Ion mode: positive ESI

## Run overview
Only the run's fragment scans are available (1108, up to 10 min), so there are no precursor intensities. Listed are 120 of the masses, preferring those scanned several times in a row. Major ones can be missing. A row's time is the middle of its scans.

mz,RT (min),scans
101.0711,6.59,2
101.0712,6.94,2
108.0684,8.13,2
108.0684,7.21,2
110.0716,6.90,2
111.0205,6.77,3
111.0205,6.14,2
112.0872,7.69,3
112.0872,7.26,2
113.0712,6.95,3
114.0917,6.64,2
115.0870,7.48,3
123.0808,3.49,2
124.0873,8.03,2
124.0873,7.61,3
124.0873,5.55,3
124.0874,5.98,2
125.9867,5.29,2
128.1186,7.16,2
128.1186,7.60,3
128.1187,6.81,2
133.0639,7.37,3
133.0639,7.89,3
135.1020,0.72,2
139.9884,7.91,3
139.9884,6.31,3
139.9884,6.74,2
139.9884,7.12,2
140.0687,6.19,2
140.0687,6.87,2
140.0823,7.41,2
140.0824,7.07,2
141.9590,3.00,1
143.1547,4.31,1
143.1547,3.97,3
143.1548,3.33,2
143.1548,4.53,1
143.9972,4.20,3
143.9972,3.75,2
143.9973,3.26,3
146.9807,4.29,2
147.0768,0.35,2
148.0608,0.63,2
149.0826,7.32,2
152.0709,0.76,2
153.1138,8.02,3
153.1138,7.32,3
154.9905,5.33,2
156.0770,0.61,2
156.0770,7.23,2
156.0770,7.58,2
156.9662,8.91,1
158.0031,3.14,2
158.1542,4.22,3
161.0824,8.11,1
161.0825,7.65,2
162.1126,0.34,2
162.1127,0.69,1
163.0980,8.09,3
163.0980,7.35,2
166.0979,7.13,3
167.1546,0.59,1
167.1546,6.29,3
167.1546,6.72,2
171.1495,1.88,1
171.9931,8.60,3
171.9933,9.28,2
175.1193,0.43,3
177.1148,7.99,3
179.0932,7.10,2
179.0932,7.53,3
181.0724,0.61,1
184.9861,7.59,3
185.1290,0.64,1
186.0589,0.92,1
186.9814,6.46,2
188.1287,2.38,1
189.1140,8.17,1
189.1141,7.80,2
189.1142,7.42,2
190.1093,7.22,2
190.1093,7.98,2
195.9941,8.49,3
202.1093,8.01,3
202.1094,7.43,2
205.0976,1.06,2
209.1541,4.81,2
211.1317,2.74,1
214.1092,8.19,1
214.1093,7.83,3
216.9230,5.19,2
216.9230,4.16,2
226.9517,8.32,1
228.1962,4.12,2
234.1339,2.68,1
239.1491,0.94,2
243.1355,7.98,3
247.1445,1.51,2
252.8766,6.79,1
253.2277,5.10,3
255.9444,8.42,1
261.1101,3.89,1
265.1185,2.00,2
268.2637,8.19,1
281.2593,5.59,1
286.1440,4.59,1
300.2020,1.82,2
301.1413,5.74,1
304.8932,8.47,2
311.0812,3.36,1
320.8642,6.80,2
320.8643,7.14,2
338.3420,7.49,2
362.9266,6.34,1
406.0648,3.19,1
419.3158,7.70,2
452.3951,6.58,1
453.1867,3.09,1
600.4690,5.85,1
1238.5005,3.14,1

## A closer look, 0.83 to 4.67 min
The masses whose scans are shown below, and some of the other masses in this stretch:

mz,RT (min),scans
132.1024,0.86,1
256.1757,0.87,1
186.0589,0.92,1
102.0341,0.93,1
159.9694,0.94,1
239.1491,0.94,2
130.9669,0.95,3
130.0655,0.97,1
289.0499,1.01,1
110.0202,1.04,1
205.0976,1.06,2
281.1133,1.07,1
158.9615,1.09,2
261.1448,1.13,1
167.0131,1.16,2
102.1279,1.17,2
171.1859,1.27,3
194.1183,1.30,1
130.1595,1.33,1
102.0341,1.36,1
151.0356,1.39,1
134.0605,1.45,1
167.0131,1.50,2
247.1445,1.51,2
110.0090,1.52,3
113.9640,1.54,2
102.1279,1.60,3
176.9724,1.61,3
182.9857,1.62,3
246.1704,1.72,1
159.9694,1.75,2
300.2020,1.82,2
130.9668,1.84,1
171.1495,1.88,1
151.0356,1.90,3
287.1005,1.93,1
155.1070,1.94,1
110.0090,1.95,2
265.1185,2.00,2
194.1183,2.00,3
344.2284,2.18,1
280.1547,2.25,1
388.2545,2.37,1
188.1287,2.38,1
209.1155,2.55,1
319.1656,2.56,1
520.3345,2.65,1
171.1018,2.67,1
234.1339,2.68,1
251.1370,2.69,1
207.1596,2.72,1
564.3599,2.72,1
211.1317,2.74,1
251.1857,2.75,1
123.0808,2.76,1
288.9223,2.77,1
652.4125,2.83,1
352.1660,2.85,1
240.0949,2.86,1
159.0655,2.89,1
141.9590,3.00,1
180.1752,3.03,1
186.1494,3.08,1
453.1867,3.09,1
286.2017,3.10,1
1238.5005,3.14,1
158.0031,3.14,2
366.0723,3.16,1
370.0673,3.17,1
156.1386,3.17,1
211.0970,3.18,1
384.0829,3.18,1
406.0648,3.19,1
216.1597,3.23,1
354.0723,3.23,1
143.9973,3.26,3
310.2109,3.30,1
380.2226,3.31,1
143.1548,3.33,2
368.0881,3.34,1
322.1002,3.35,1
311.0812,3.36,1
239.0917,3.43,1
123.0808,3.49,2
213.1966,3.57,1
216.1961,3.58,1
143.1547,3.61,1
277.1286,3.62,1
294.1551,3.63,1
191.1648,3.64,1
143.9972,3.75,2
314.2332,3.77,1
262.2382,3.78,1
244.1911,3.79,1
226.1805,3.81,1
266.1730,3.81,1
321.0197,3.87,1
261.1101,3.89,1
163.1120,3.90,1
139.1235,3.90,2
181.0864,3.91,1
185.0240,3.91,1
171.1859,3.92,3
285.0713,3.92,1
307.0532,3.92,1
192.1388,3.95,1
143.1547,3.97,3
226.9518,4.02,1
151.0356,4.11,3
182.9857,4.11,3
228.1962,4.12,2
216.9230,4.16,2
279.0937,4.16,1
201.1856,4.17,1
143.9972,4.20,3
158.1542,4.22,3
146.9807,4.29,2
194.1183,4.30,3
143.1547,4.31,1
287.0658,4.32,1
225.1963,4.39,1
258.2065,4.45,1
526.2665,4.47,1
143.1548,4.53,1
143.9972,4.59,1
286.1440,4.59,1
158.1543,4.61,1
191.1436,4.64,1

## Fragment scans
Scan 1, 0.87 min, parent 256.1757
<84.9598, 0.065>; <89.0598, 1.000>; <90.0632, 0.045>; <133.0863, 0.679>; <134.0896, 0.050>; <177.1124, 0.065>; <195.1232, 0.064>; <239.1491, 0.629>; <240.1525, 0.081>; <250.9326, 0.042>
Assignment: Likely pentaethylene glycol, OCCOCCOCCOCCOCCO (C10H22O6, [M+NH4]+). (p = 0.89). Likely class: Organooxygen compounds.
Fragment ions:
  239.1491 C10H23O6+ (loss of NH3)
  195.1232 C8H19O5+ (*OCCOCCOCCOCCO)
  177.1124 C8H17O4+ (*CCOCCOCCOCCO)
  133.0863 C6H13O3+ (*CCOCCOCCO)
  89.0598 C4H9O2+ (*CCOCCO)
Ranked candidates for C10H22O6 [M+NH4]+:
  pentaethylene glycol, OCCOCCOCCOCCOCCO, p=0.89
  none of these, p=0.11

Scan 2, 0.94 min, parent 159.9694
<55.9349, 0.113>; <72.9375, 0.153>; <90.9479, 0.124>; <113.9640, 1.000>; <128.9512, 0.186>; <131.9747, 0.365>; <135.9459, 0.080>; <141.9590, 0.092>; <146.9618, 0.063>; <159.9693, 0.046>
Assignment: Likely inorganic or metal-containing ion. (p = 0.80)

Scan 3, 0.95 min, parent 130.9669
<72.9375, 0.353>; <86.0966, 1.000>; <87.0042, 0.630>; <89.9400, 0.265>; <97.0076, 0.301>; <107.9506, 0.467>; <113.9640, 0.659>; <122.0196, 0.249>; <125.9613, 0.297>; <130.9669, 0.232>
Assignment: Reads as iron adduct ion (FeC2H5NO2+). (p = 0.97)

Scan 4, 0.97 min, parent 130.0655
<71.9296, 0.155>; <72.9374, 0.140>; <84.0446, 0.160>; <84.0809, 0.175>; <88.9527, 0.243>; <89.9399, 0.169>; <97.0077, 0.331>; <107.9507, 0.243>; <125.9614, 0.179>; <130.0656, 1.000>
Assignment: Ion formula probably C9H8N+. The call may need more than this one scan. Some main peaks are unassigned, so the spectrum may be mixed.

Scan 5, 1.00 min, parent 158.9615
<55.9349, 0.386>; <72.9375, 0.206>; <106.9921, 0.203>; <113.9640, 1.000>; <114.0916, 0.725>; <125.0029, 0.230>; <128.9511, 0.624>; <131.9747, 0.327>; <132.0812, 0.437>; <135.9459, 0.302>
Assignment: Likely salt cluster ion. (p = 0.80)

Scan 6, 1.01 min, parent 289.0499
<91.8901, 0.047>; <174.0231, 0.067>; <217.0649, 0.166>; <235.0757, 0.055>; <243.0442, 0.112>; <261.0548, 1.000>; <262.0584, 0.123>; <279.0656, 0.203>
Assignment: Ion formula probably C18H9O4+. (p = 0.58).
Fragment ions:
  261.0548 C17H9O3+ (loss of CO)
  217.0649 C16H9O+ (loss of C2O3)

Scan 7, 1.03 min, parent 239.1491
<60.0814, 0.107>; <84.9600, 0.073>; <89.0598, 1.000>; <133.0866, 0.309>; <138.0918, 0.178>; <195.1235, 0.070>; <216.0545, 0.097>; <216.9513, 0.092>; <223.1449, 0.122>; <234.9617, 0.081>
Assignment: Elutes with scan 1, and together they fit one molecule, C10H22O6, as [M+NH4]+ there and [M+H]+ here. Tentatively pentaethylene glycol, OCCOCCOCCOCCOCCO or a related isomer (C10H22O6, [M+H]+). (p = 0.59).
Fragment ions:
  195.1235 C8H19O5+ (loss of C2H4O)
  133.0866 C6H13O3+
  89.0598 C4H9O2+
Ranked candidates for C10H22O6 [M+H]+:
  pentaethylene glycol, OCCOCCOCCOCCOCCO, p=0.44
  none of these, p=0.56

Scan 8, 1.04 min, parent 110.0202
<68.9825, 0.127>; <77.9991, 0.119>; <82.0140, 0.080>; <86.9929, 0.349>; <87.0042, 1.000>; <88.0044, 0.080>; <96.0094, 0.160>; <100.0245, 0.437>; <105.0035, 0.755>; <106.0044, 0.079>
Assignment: Likely inorganic or metal-containing ion. (p = 0.65)

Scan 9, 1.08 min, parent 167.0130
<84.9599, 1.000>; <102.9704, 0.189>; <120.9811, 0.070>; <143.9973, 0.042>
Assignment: Likely inorganic or metal-containing ion. (p = 0.80)

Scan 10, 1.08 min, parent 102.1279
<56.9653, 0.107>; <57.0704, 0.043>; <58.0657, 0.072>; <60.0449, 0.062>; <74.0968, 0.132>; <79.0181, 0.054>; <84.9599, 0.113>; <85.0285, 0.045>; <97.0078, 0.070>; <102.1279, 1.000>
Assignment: C6H16N+; most likely C6H15N as [M+H]+. No structure assigned.

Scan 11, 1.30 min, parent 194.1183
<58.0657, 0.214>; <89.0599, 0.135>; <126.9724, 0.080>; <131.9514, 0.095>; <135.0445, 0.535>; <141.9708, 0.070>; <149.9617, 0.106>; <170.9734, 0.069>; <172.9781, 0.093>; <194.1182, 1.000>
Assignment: Ion formula probably C11H16NO2+. (p = 0.66).
Fragment ions:
  194.1182 precursor
  135.0445 C8H7O2+ (loss of C3H9N)
  58.0657 C3H8N+
Ranked candidates for C11H16NO2 [M]+:
  (3-carboxyphenyl)methyl-trimethylazanium, C[N+](C)(C)Cc1cccc(C(=O)O)c1, p=0.47
  (4-carboxyphenyl)methyl-trimethylazanium, C[N+](C)(C)Cc1ccc(C(=O)O)cc1, p=0.05
  none of these, p=0.48

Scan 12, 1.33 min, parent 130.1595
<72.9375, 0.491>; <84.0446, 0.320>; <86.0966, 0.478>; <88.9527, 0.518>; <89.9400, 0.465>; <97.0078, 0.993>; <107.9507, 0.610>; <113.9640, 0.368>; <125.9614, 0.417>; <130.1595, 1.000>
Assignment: Ion formula probably C8H20N+. This scan alone may not settle the call. Some main peaks are unassigned, so the spectrum may be mixed.

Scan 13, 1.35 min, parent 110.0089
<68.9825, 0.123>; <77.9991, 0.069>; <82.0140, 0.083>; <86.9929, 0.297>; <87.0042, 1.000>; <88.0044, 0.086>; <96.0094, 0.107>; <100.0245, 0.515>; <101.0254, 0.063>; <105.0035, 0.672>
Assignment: Reads as magnesium adduct ion (MgC3H4NO2+). (p = 0.94)

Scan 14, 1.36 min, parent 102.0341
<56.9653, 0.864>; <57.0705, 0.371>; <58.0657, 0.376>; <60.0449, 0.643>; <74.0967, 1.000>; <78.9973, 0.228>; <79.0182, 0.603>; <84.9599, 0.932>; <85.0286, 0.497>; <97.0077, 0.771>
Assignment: Formula: undetermined. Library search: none.

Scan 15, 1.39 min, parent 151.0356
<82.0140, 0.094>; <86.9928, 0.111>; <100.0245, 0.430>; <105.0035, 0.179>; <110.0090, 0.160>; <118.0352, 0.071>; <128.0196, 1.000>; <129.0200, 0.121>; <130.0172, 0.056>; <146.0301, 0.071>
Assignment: Reads as magnesium adduct ion (MgC5H7N2O2+). (p = 0.79)

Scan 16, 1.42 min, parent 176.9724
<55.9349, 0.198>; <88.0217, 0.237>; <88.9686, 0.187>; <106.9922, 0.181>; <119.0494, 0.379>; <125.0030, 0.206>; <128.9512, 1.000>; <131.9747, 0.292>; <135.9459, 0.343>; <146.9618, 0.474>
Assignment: Likely inorganic or metal-containing ion. (p = 0.80)

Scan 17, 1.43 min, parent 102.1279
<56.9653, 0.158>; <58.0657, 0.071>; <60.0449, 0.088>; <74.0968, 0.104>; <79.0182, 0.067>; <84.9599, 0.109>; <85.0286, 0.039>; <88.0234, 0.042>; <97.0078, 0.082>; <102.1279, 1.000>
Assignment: C6H16N+; most likely C6H15N as [M+H]+. No structure assigned.

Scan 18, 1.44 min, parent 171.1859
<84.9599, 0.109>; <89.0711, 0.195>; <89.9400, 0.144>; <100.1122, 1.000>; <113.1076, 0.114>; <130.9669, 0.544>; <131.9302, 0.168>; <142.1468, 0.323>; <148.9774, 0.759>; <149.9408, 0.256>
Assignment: C10H23N2+; most likely C10H22N2 as [M+H]+. No structure assigned. Some main peaks are unassigned, so the spectrum may be mixed.

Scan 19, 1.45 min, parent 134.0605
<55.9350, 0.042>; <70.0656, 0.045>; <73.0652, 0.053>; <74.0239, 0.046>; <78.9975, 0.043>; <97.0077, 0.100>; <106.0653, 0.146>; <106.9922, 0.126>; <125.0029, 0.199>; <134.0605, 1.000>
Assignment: Ion formula C8H8NO+; adduct and structure open.

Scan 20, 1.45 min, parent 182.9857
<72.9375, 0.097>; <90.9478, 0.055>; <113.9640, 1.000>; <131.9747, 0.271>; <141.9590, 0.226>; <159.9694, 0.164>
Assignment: Likely inorganic or metal-containing ion. (p = 0.80)

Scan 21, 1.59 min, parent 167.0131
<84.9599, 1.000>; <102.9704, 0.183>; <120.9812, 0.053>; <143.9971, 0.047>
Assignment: Likely inorganic or metal-containing ion. (p = 0.80)

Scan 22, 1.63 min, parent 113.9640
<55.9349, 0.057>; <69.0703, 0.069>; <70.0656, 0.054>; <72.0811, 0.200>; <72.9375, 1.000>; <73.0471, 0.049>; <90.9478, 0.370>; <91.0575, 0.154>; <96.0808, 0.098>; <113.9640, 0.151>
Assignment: Reads as iron adduct ion (FeC2H4NO+). (p = 0.97)

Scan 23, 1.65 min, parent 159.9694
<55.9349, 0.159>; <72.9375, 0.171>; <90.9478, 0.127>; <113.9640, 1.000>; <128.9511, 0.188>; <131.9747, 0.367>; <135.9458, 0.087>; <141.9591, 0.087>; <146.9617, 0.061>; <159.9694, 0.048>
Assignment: Likely inorganic or metal-containing ion. (p = 0.80)

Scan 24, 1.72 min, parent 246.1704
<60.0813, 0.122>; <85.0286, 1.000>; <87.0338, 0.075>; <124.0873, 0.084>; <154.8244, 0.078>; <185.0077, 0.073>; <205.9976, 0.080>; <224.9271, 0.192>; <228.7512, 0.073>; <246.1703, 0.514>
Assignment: Ion formula probably C12H24NO4+. (p = 0.80).
Fragment ions:
  246.1703 precursor
  85.0286 C4H5O2+
  60.0813 C3H10N+

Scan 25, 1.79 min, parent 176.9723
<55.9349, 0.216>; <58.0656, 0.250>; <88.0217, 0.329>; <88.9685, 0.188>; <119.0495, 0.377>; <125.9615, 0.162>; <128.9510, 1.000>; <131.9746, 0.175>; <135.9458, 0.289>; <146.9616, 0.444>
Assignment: Likely inorganic or metal-containing ion. (p = 0.80)

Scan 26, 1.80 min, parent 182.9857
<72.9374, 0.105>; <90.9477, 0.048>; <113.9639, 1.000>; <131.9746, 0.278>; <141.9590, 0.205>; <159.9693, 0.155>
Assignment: Likely inorganic or metal-containing ion. (p = 0.80)

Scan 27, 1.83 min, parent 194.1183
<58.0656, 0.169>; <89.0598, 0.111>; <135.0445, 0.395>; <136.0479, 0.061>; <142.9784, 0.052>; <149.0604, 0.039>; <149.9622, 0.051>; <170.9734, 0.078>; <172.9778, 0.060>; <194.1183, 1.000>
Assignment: Ion formula probably C11H16NO2+. (p = 0.66).
Fragment ions:
  194.1183 precursor
  149.0604 C9H9O2+ (loss of C2H7N)
  135.0445 C8H7O2+ (loss of C3H9N)
  58.0656 C3H8N+
Ranked candidates for C11H16NO2 [M]+:
  (3-carboxyphenyl)methyl-trimethylazanium, C[N+](C)(C)Cc1cccc(C(=O)O)c1, p=0.47
  (4-carboxyphenyl)methyl-trimethylazanium, C[N+](C)(C)Cc1ccc(C(=O)O)cc1, p=0.05
  none of these, p=0.48

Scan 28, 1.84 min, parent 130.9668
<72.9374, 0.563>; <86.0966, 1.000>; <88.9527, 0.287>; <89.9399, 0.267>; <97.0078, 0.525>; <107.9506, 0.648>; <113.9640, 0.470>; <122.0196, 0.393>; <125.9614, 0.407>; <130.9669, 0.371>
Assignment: Reads as iron adduct ion (FeC2H5NO2+). (p = 0.97)

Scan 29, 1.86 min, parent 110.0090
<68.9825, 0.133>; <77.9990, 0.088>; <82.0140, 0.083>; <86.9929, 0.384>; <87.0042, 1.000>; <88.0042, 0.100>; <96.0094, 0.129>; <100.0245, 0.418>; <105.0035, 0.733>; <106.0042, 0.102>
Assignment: Reads as magnesium adduct ion (MgC3H4NO2+). (p = 0.94)

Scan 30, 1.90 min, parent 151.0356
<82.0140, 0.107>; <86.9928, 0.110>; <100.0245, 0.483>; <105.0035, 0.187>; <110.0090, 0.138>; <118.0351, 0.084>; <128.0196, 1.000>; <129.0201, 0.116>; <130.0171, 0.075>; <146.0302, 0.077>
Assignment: Reads as magnesium adduct ion (MgC5H7N2O2+). (p = 0.79)

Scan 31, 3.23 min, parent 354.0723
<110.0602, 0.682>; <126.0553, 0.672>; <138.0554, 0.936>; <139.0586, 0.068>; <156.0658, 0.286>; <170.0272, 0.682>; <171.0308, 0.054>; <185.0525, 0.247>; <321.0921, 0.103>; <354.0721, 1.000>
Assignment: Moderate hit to 4'-O-Demethyl pantoprazole sulfide, COc1c(CSc2nc3ccc(OC(F)F)cc3[nH]2)[nH]ccc1=O; C15H13F2N3O3S as [M+H]+. The formula is firmer than the structure.
Fragment ions:
  354.0721 precursor
  321.0921 C15H13F2N3O3+•
  185.0525 C8H7F2N2O+
  170.0272 C7H8NO2S+
  126.0553 C6H8NO2+
  110.0602 C6H8NO+

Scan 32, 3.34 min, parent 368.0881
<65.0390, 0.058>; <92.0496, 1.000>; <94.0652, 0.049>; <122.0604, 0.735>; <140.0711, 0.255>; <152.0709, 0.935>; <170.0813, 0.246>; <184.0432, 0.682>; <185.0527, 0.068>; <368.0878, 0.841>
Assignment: Level 2: Pantoprazole sulfide | C16H15F2N3O3S | [M+H]+ | COc1ccnc(CSc2nc3cc(OC(F)F)ccc3[nH]2)c1OC.
Fragment ions:
  368.0878 precursor
  185.0527 C8H7F2N2O+ (*c1nc2cc(OC(F)F)ccc2[nH]1)
  152.0709 C8H10NO2+ (*Cc1nccc(OC)c1OC)
  122.0604 C7H8NO+
  94.0652 C6H8N+
  92.0496 C6H6N+

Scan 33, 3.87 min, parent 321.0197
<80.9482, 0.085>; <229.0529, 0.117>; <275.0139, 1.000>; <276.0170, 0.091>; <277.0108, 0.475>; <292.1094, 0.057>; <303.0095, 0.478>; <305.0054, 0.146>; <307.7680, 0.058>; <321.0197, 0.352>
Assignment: C15H11Cl2N2O2+; most likely C15H10Cl2N2O2 as [M+H]+. No structure assigned. (p = 0.96).
Fragment ions:
  321.0197 precursor
  303.0095 C15H9Cl2N2O+ (loss of H2O)
  275.0139 C14H9Cl2N2+ (loss of CH2O2)
  229.0529 C13H10ClN2+ (loss of C2HClO2)
Ranked candidates for C15H10Cl2N2O2 [M+H]+:
  lorazepam, O=C1Nc2ccc(Cl)cc2C(c2ccccc2Cl)=NC1O, p=0.26
  3,7-dichloro-4-hydroxy-5-phenyl-3H-1,4-benzodiazepin-2-one, O=C1N=c2ccc(Cl)cc2=C(c2ccccc2)N(O)C1Cl, p=0.09
  none of these, p=0.65

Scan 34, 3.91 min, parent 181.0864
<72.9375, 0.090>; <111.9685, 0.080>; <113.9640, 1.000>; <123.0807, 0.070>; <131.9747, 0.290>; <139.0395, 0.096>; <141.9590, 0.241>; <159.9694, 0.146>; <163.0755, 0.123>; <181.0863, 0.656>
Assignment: Ion formula probably C10H13O3+. Some main peaks are unassigned, so the spectrum may be mixed.

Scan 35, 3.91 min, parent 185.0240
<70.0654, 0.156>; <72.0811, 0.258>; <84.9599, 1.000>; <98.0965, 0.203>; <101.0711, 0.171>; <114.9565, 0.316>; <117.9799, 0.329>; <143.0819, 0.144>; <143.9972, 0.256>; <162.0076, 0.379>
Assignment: Likely inorganic or metal-containing ion. (p = 0.80)

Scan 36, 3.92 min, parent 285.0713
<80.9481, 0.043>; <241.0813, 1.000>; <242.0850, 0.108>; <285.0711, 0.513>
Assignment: Precursor loses CO2 to 241.0813. Candidate ion formulas, none certain: C14H18ClO2S+ 0.13. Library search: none.

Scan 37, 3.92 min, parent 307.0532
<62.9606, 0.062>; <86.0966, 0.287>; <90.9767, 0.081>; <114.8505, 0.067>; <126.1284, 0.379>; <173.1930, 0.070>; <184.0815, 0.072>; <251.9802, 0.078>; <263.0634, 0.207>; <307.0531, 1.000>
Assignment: Precursor loses CO2 to 263.0634. Small ions: 86.0966 C5H12N+. Possible markers: 86.0966 (leucine or isoleucine immonium). Formula: undetermined. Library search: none.

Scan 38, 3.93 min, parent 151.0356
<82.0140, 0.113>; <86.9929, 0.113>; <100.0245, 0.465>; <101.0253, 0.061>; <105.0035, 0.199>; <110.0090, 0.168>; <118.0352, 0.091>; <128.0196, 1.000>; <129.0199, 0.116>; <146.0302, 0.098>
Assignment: Reads as magnesium adduct ion (MgC5H7N2O2+). (p = 0.79)

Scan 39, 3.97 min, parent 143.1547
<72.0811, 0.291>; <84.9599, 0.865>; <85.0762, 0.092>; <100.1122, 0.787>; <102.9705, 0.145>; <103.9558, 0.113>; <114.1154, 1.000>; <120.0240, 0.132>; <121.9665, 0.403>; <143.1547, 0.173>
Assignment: C8H19N2+; most likely C8H18N2 as [M+H]+. No structure assigned. (p = 0.74).
Fragment ions:
  143.1547 precursor
  100.1122 C6H14N+ (loss of C2H5N)
  85.0762 C4H9N2+ (loss of C4H10)
  72.0811 C4H10N+ (loss of C4H9N)

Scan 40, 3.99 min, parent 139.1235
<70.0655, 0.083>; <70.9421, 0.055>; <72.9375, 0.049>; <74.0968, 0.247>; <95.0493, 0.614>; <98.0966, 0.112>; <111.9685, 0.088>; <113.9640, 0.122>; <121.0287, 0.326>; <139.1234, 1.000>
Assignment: Ion formula probably C8H15N2+. This scan alone may not settle the call.

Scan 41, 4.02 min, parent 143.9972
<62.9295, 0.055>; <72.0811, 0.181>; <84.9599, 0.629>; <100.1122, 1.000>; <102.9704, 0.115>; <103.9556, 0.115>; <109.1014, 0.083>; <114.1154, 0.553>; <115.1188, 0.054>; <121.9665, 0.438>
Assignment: Formula: undetermined. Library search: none.

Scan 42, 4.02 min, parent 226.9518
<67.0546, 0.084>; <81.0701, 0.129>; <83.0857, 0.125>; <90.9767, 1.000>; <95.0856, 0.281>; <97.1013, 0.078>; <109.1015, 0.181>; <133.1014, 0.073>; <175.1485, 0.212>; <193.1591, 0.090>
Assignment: Likely salt cluster ion. (p = 0.95)

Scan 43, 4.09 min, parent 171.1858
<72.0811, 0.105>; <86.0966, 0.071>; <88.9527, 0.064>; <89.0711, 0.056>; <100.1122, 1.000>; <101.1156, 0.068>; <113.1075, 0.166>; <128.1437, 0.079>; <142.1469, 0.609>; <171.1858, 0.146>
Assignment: C10H23N2+; most likely C10H22N2 as [M+H]+. No structure assigned. (p = 0.89).
Fragment ions:
  171.1858 precursor
  128.1437 C8H18N+ (loss of C2H5N)
  113.1075 C6H13N2+ (loss of C4H10)
  100.1122 C6H14N+ (loss of C4H9N)
  86.0966 C5H12N+ (loss of C5H11N)
  72.0811 C4H10N+ (loss of C6H13N)
Ranked candidates for C10H22N2 [M+H]+:
  N,N,N',N'-tetraethylethene-1,2-diamine, CCN(C=CN(CC)CC)CC, p=0.17
  none of these, p=0.83

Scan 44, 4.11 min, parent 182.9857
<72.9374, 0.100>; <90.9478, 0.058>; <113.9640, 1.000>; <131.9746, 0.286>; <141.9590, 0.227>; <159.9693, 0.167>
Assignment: Likely inorganic or metal-containing ion. (p = 0.80)

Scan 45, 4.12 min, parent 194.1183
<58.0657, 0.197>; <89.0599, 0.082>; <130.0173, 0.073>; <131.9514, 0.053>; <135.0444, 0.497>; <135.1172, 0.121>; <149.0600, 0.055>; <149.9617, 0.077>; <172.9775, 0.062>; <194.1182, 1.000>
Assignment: Ion formula probably C11H16NO2+. (p = 0.66).
Fragment ions:
  194.1182 precursor
  149.0600 C9H9O2+ (loss of C2H7N)
  135.1172 C10H15+ (loss of CHNO2)
  135.0444 C8H7O2+ (loss of C3H9N)
  58.0657 C3H8N+
Ranked candidates for C11H16NO2 [M]+:
  (3-carboxyphenyl)methyl-trimethylazanium, C[N+](C)(C)Cc1cccc(C(=O)O)c1, p=0.47
  (4-carboxyphenyl)methyl-trimethylazanium, C[N+](C)(C)Cc1ccc(C(=O)O)cc1, p=0.05
  none of these, p=0.48

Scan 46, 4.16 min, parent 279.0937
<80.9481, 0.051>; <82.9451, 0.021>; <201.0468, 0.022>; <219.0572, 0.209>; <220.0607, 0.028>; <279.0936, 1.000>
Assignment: Ion formula probably C18H16OP+.

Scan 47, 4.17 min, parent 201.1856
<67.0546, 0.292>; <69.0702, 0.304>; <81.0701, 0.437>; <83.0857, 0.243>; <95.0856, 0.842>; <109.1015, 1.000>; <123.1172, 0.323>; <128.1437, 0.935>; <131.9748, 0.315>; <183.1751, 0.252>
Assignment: Precursor loses H2O to 183.1751. Small ions: 128.1437 C8H18N+, 83.0857 C6H11+, 69.0702 C5H9+. Formula: undetermined. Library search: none.

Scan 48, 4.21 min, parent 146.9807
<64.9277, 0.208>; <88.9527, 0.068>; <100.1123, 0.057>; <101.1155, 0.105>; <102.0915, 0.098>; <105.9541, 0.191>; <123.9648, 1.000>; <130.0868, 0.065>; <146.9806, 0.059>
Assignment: Likely inorganic or metal-containing ion. (p = 0.80)

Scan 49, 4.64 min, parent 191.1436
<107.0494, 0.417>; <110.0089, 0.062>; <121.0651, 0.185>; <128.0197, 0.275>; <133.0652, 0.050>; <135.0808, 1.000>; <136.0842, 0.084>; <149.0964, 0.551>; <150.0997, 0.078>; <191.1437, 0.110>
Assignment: Ion formula C13H19O+; adduct and structure open. (p = 1.00).
Fragment ions:
  191.1437 precursor
  149.0964 C10H13O+ (loss of C3H6)
  135.0808 C9H11O+ (loss of C4H8)
  133.0652 C9H9O+ (loss of C4H10)
  121.0651 C8H9O+ (loss of C5H10)
  107.0494 C7H7O+ (loss of C6H12)

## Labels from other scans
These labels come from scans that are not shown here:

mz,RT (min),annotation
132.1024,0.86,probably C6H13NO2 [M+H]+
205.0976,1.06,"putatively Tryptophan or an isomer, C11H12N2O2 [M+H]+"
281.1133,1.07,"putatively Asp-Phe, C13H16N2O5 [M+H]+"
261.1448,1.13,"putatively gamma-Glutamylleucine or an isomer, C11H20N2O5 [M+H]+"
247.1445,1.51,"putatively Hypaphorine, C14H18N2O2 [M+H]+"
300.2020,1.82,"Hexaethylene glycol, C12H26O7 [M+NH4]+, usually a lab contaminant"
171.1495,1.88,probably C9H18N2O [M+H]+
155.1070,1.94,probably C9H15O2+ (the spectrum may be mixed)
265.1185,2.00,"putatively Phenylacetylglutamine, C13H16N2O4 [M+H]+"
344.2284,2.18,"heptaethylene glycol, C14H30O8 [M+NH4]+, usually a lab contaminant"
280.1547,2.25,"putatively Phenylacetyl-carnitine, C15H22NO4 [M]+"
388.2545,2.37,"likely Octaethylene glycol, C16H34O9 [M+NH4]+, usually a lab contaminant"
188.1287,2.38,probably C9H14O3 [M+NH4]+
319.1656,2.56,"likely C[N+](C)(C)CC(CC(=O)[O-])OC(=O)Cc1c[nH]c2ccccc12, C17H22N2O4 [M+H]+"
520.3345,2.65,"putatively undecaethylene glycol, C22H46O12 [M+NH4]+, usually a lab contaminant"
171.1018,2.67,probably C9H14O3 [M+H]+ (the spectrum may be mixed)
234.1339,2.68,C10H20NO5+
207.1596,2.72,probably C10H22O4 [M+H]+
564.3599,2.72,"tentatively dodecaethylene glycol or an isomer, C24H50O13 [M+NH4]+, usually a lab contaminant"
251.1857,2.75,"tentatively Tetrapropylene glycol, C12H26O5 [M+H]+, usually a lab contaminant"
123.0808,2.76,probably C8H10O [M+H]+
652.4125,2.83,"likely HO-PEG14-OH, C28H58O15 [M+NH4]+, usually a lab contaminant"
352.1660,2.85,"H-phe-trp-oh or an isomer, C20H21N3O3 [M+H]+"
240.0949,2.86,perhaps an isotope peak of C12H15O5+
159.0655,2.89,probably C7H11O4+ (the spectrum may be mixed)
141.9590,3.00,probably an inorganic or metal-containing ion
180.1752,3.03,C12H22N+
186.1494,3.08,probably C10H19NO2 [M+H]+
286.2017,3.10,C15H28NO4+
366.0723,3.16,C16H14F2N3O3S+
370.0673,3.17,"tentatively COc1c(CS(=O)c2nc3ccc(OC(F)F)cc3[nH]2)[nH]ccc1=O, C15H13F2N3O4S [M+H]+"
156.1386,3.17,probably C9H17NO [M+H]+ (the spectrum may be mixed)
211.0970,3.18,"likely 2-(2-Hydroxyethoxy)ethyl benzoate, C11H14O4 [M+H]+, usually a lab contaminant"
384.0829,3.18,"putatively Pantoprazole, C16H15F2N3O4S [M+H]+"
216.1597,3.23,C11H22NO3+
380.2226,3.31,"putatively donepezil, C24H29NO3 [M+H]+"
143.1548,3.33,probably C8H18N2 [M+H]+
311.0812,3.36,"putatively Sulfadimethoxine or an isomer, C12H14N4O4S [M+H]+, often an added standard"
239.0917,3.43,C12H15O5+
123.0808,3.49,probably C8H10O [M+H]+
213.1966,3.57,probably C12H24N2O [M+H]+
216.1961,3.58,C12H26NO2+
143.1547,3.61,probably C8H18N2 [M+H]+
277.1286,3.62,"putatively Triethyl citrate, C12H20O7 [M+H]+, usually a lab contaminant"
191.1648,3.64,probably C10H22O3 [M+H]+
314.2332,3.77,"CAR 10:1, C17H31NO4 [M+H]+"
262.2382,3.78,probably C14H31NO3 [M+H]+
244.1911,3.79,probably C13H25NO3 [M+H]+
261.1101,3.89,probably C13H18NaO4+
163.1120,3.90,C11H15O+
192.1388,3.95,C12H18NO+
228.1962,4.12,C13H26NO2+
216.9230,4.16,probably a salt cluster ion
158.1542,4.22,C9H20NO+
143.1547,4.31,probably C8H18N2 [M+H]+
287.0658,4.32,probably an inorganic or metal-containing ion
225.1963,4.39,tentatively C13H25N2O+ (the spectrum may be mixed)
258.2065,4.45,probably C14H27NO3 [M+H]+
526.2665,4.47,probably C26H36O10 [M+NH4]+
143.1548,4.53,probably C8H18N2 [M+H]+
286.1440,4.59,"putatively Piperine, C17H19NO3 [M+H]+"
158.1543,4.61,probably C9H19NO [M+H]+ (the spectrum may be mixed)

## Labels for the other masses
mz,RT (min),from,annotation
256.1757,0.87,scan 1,"likely pentaethylene glycol, C10H22O6 [M+NH4]+, usually a lab contaminant"
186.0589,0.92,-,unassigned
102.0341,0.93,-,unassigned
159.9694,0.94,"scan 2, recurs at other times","probably an inorganic or metal-containing ion (perhaps background, or a peak's tail)"
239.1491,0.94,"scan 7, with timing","probably [M+H]+ of the molecule that gives 256.1757 (likely pentaethylene glycol), usually a lab contaminant"
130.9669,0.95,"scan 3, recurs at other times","probably an iron adduct ion (perhaps background, or a peak's tail)"
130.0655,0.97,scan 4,tentatively C9H8N+ (the spectrum may be mixed)
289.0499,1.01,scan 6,tentatively C18H9O4+
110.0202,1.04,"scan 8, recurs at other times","probably an inorganic or metal-containing ion (perhaps background, or a peak's tail)"
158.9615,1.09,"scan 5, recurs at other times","probably a salt cluster ion (perhaps background, or a peak's tail)"
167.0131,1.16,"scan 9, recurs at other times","probably an inorganic or metal-containing ion (perhaps background, or a peak's tail)"
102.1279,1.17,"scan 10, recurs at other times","probably C6H15N [M+H]+ (perhaps background, or a peak's tail)"
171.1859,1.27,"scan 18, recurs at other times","probably C10H22N2 [M+H]+ (the spectrum may be mixed) (perhaps background, or a peak's tail)"
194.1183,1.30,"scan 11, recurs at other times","tentatively C11H16NO2+ (perhaps background, or a peak's tail)"
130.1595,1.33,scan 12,tentatively C8H20N+ (the spectrum may be mixed)
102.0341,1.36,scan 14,unassigned
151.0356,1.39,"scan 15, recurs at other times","probably a magnesium adduct ion (perhaps background, or a peak's tail)"
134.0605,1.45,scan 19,probably C8H8NO+
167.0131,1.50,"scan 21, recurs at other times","probably an inorganic or metal-containing ion (perhaps background, or a peak's tail)"
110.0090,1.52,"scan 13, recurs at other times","probably a magnesium adduct ion (perhaps background, or a peak's tail)"
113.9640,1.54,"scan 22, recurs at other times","probably an iron adduct ion (perhaps background, or a peak's tail)"
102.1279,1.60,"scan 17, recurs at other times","probably C6H15N [M+H]+ (perhaps background, or a peak's tail)"
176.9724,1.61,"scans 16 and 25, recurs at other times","probably an inorganic or metal-containing ion (perhaps background, or a peak's tail)"
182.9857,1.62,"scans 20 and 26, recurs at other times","probably an inorganic or metal-containing ion (perhaps background, or a peak's tail)"
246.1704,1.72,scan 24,tentatively C12H24NO4+
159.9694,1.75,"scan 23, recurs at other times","probably an inorganic or metal-containing ion (perhaps background, or a peak's tail)"
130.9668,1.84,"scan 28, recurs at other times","probably an iron adduct ion (perhaps background, or a peak's tail)"
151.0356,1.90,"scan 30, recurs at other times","probably a magnesium adduct ion (perhaps background, or a peak's tail)"
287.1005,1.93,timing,probably [M+Na]+ of the molecule that gives 265.1185 (putatively Phenylacetylglutamine)
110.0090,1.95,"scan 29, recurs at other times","probably a magnesium adduct ion (perhaps background, or a peak's tail)"
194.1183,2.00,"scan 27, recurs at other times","tentatively C11H16NO2+ (perhaps background, or a peak's tail)"
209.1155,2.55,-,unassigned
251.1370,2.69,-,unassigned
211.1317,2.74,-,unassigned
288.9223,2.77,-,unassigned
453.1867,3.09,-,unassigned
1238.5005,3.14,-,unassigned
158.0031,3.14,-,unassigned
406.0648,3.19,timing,probably [M+Na]+ of the molecule that gives 384.0829 (putatively Pantoprazole)
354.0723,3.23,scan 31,"tentatively 4'-O-Demethyl pantoprazole sulfide or an isomer, C15H13F2N3O3S [M+H]+"
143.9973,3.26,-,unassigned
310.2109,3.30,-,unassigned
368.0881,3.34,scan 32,"putatively Pantoprazole sulfide, C16H15F2N3O3S [M+H]+"
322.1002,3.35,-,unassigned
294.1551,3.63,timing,"probably [M+NH4]+ of the molecule that gives 277.1286 (putatively Triethyl citrate), usually a lab contaminant"
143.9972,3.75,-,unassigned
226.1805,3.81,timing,probably [M+H-H2O]+ of the molecule that gives 244.1911 (C13H25NO3)
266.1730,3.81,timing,probably [M+Na]+ of the molecule that gives 244.1911 (C13H25NO3)
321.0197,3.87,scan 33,probably C15H10Cl2N2O2 [M+H]+
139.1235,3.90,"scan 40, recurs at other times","tentatively C8H15N2+ (perhaps background, or a peak's tail)"
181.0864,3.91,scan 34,tentatively C10H13O3+ (the spectrum may be mixed)
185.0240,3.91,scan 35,probably an inorganic or metal-containing ion
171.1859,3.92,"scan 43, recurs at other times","probably C10H22N2 [M+H]+ (perhaps background, or a peak's tail)"
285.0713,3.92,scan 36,unassigned
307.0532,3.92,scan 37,unassigned
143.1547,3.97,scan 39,probably C8H18N2 [M+H]+
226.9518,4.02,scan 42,probably a salt cluster ion
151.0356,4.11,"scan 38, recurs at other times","probably a magnesium adduct ion (perhaps background, or a peak's tail)"
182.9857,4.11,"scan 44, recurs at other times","probably an inorganic or metal-containing ion (perhaps background, or a peak's tail)"
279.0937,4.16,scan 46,tentatively C18H16OP+
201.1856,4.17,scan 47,unassigned
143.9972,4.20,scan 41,unassigned
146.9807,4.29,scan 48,probably an inorganic or metal-containing ion
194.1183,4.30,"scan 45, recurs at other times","tentatively C11H16NO2+ (perhaps background, or a peak's tail)"
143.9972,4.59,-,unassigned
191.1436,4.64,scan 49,C13H19O+

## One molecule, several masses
- At 0.87 min, 2 masses probably come from one molecule, likely pentaethylene glycol (C10H22O6), usually a lab contaminant: 256.1757 [M+NH4]+ and 239.1491 [M+H]+.
- At 2.00 min, 2 masses probably come from one molecule, putatively Phenylacetylglutamine (C13H16N2O4): 265.1185 [M+H]+ and 287.1005 [M+Na]+.
- At 3.18 min, 2 masses probably come from one molecule, putatively Pantoprazole (C16H15F2N3O4S): 384.0829 [M+H]+ and 406.0648 [M+Na]+.
- At 3.62 min, 2 masses probably come from one molecule, putatively Triethyl citrate (C12H20O7), usually a lab contaminant: 277.1286 [M+H]+ and 294.1551 [M+NH4]+.
- At 3.79 min, 3 masses probably come from one molecule, C13H25NO3: 244.1911 [M+H]+, 266.1730 [M+Na]+ and 226.1805 [M+H-H2O]+.